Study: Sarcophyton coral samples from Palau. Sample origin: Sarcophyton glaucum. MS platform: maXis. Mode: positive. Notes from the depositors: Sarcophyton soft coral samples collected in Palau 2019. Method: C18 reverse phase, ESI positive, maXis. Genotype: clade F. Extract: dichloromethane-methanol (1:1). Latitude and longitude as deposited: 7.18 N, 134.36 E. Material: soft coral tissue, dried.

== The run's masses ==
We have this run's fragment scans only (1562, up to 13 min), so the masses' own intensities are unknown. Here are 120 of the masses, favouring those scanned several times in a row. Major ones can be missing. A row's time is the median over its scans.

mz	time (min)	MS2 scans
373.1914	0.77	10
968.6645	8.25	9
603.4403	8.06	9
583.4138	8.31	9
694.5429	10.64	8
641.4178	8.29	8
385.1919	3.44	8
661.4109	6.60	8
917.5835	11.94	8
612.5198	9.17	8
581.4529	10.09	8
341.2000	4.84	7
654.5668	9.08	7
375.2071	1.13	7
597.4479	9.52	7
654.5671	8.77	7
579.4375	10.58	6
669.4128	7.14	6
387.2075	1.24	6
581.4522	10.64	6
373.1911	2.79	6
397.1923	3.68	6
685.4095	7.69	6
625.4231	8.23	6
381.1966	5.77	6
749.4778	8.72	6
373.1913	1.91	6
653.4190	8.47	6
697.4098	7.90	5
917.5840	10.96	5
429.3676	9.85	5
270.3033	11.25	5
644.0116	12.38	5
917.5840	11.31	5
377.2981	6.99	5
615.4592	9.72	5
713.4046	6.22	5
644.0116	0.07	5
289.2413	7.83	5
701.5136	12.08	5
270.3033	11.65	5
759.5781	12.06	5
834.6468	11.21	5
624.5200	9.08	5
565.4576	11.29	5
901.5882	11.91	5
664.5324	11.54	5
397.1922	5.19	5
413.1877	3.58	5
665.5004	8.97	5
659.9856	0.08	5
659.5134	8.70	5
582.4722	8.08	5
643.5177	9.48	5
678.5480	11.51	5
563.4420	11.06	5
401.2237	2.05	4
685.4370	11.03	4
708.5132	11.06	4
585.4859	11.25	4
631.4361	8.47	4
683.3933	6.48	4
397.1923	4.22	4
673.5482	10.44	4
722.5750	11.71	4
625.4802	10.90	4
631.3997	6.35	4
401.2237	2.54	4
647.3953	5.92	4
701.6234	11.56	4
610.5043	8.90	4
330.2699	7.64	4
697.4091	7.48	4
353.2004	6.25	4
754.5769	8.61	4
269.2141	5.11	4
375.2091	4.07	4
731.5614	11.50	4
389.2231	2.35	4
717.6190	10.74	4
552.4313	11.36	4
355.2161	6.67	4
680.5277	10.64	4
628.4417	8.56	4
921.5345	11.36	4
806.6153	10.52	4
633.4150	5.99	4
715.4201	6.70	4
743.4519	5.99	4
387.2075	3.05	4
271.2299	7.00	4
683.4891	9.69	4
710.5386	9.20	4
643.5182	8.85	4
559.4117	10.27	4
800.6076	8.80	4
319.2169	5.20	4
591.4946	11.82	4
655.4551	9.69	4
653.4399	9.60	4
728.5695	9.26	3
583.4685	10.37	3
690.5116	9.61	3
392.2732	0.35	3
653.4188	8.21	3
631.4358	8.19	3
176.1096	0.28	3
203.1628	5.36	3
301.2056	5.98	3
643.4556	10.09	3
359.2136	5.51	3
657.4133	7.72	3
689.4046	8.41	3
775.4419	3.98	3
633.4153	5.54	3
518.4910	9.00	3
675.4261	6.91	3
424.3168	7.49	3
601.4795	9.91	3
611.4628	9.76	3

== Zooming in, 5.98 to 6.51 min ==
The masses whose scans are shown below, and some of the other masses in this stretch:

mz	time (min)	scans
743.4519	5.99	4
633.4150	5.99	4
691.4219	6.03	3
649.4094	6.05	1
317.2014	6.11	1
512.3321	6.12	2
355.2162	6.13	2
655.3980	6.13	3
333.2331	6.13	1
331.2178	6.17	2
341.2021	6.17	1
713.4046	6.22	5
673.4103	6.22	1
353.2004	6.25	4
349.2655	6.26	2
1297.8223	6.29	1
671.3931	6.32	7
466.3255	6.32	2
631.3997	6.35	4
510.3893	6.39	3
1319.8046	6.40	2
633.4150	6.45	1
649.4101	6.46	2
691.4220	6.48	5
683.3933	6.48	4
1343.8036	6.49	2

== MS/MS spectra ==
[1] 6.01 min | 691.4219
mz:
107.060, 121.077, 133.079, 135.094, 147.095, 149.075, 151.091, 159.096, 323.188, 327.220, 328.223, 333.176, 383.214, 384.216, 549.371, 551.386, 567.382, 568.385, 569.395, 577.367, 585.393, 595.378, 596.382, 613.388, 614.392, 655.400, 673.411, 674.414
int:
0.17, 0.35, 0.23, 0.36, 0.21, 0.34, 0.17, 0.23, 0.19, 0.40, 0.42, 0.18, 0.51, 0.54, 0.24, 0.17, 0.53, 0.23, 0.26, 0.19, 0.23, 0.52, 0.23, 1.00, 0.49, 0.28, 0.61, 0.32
Mass differences fit H2O to 673.411, 2 H2O to 655.400. Fragments with one fitting formula: 107.060 C6H7N2+.

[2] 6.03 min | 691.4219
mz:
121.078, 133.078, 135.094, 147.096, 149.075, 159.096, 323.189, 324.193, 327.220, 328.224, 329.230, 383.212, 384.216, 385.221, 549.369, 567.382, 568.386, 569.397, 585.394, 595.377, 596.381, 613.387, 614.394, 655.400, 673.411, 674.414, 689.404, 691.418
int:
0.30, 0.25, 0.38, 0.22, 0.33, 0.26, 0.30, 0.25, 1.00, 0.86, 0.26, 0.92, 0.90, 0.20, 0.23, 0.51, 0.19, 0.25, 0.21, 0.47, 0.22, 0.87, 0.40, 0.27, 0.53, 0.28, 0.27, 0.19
Best ion formula, uncertain: C42H59O8+.

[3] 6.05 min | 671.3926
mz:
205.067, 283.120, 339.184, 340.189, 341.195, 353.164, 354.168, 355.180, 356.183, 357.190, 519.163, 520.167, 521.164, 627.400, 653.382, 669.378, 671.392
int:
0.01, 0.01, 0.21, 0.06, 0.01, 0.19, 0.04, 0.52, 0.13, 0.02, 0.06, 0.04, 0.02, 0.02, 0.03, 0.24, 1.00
Unknown.

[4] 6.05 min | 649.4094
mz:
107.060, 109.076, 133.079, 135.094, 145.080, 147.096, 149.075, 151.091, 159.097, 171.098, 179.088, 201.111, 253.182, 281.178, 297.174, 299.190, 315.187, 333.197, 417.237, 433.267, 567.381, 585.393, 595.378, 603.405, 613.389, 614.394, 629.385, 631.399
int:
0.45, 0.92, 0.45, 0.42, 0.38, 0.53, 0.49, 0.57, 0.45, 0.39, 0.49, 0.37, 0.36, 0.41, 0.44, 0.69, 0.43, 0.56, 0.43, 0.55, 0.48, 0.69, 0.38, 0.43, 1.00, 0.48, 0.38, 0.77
Best ion formula, uncertain: C40H57O7+. A better scan would help confirm this. Some main peaks are unassigned, so the spectrum may be mixed.

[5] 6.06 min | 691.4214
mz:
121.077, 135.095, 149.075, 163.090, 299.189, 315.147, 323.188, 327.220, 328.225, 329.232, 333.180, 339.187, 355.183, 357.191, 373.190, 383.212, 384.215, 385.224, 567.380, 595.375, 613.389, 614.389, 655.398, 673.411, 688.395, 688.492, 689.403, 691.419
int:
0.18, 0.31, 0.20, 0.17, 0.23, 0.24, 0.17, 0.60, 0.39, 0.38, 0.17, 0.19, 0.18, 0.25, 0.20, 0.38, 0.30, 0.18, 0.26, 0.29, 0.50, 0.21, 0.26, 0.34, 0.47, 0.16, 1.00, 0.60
Best ion formula, uncertain: C42H59O8+. A better scan would help confirm this.

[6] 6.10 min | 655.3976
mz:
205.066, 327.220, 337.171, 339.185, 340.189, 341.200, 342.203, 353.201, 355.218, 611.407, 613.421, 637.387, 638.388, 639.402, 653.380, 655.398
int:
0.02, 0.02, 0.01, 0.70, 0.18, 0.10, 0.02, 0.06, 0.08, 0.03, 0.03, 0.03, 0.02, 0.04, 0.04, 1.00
Ion formula C40H56NaO6+; adduct and structure open.

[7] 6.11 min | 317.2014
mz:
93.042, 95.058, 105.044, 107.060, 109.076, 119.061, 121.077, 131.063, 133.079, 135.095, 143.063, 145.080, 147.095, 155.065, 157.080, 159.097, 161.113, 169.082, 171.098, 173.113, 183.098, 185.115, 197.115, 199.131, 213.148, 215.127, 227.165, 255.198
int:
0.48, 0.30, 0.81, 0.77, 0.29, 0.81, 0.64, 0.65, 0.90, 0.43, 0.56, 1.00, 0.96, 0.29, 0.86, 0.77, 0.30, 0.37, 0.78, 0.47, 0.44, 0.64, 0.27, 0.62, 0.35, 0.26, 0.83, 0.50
Fragments with one fitting formula: 109.076 C6H9N2+, 107.060 C6H7N2+.

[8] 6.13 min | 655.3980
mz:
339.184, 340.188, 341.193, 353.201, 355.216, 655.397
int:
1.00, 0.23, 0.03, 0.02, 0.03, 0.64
Ion formula C40H56NaO6+; adduct and structure open. Some main peaks are unassigned, so the spectrum may be mixed.

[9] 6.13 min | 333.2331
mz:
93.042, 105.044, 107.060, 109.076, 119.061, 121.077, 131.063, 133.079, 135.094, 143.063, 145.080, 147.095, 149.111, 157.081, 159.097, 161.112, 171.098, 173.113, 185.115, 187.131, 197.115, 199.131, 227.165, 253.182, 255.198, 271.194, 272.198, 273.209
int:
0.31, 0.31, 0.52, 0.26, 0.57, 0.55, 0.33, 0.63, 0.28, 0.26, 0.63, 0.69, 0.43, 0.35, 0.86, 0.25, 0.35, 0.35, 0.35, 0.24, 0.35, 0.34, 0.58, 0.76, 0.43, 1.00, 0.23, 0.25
Fragments with one fitting formula: 109.076 C6H9N2+, 107.060 C6H7N2+, 105.044 C6H5N2+.

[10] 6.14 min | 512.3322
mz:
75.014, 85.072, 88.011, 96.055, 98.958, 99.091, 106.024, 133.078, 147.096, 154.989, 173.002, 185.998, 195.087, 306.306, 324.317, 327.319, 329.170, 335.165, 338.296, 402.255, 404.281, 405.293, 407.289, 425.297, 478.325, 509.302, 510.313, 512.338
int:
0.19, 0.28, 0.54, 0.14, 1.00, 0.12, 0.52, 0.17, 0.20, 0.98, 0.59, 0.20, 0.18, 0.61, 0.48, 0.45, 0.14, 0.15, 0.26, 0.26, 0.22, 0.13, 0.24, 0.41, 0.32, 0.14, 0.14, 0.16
Fragments with one fitting formula: 99.091 C5H11N2+.

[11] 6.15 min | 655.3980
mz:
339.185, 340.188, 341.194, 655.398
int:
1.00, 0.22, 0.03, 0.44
Ion formula C40H56NaO6+; adduct and structure open. Some main peaks are unassigned, so the spectrum may be mixed.

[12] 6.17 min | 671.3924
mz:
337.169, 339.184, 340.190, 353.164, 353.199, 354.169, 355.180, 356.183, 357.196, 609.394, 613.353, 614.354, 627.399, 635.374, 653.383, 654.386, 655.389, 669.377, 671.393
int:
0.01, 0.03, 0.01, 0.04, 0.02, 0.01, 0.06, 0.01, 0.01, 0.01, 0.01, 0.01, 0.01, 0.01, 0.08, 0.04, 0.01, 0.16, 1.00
Best ion formula, uncertain: C40H56NaO7+. Another ion of the same compound would help confirm this.

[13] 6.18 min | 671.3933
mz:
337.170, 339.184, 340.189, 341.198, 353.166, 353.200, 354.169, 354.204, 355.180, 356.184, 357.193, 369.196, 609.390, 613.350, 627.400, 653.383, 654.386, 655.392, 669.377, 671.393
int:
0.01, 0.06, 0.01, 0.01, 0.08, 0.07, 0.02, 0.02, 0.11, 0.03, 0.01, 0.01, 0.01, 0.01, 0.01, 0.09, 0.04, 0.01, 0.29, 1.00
Best ion formula, uncertain: C40H56NaO7+. Another ion of the same compound would help confirm this.

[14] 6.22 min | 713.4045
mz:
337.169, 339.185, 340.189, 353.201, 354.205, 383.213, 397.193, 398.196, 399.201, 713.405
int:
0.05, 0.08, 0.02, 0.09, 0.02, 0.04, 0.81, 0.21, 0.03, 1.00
Best ion formula, uncertain: C42H58NaO8+. Another ion of the same compound would help confirm this.

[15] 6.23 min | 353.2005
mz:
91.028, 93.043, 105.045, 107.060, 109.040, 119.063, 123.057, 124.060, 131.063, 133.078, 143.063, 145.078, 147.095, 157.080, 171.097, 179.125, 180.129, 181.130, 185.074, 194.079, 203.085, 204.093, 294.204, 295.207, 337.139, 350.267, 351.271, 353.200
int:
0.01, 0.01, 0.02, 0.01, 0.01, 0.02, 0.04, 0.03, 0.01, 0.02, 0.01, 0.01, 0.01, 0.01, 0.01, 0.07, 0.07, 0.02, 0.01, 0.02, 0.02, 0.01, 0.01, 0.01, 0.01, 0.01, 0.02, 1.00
Fragments with one fitting formula: 109.040 C5H5N2O+, 105.045 C6H5N2+.

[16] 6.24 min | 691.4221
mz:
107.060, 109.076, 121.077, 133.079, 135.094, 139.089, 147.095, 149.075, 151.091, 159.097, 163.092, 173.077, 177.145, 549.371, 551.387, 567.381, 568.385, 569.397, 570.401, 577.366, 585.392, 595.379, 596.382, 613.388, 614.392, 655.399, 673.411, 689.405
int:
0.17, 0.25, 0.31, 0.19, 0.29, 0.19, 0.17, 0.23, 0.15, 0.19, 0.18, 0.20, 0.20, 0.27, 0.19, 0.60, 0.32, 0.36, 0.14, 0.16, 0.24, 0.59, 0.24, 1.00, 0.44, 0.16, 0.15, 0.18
Best ion formula, uncertain: C42H59O8+. A better scan would help confirm this.

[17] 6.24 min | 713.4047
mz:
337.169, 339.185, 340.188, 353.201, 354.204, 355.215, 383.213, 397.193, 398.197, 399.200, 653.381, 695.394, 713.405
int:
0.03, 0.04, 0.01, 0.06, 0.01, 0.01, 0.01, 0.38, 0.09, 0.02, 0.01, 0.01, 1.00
Best ion formula, uncertain: C42H58NaO8+. Another ion of the same compound would help confirm this.

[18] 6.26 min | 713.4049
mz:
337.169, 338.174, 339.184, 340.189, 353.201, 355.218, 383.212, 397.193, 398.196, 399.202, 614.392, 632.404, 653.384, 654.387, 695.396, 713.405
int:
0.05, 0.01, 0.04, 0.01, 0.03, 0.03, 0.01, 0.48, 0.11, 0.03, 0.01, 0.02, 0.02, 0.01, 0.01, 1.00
Best ion formula, uncertain: C42H58NaO8+. Another ion of the same compound would help confirm this.

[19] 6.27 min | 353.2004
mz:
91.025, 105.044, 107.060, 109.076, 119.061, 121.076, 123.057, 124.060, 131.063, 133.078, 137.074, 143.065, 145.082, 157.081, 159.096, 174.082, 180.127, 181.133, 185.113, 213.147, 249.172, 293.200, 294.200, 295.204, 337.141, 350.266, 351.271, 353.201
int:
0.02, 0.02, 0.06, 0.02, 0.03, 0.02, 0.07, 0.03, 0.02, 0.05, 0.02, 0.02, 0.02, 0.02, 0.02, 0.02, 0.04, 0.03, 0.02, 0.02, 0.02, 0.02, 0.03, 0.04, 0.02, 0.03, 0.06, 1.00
Fragments with one fitting formula: 121.076 C7H9N2+, 109.076 C6H9N2+, 107.060 C6H7N2+.

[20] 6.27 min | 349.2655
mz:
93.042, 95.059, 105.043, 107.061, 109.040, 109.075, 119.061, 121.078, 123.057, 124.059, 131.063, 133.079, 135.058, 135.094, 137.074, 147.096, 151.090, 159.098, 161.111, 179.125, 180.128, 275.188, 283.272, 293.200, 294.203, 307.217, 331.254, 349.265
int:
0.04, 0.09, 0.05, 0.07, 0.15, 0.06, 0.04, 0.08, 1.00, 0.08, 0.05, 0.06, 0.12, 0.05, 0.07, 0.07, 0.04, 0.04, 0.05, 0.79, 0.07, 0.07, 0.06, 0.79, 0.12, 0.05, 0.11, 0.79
Mass differences fit H2O to 331.254. Fragments with one fitting formula: 109.040 C5H5N2O+, 107.061 C6H7N2+.

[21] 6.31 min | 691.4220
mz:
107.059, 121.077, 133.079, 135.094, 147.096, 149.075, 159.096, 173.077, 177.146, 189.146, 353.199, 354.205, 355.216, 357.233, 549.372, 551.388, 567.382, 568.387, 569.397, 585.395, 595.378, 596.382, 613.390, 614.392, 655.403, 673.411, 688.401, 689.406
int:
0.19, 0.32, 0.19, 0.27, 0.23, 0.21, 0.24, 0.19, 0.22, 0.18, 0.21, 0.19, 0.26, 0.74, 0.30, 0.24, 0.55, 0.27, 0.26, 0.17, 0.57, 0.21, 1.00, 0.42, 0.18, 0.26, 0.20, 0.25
Best ion formula, uncertain: C42H59O8+. A better scan would help confirm this.

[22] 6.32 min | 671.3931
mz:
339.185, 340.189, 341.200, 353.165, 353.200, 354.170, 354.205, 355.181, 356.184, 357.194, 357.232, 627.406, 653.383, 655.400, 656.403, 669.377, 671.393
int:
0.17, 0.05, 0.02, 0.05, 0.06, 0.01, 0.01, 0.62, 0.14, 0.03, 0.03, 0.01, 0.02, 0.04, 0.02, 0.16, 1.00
Best ion formula, uncertain: C40H56NaO7+. Another ion of the same compound would help confirm this.

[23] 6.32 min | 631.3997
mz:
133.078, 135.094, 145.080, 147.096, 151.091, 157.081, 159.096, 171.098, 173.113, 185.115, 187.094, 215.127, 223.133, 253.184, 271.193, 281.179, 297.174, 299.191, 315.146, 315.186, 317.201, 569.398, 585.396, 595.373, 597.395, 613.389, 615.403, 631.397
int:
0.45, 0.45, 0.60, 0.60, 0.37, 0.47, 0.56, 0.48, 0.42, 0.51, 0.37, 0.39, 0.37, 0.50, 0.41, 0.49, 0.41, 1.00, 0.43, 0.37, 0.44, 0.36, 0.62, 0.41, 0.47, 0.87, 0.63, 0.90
Best ion formula, uncertain: C40H55O6+. Another ion of the same compound would help confirm this. Some main peaks are unassigned, so the spectrum may be mixed.

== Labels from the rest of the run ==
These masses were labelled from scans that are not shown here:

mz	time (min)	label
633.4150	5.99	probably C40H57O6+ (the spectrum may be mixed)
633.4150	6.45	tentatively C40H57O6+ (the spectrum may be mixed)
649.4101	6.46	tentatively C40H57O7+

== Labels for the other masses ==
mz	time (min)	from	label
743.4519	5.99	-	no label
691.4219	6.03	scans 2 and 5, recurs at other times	tentatively C42H59O8+ (perhaps background, or a peak's tail)
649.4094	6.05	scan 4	tentatively C40H57O7+ (the spectrum may be mixed)
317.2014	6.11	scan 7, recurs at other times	no label (perhaps background, or a peak's tail)
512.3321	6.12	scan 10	no label
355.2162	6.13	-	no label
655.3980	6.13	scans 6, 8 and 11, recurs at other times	probably C40H56NaO6+ (perhaps background, or a peak's tail)
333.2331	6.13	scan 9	no label
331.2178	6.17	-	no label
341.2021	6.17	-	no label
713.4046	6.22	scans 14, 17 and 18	tentatively C42H58NaO8+
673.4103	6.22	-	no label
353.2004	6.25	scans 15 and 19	no label
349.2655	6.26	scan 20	no label
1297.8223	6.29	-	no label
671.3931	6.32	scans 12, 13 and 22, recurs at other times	tentatively C40H56NaO7+ (perhaps background, or a peak's tail)
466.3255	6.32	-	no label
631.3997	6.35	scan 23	tentatively C40H55O6+ (the spectrum may be mixed)
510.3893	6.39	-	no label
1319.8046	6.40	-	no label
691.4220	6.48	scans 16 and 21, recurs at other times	tentatively C42H59O8+ (perhaps background, or a peak's tail)
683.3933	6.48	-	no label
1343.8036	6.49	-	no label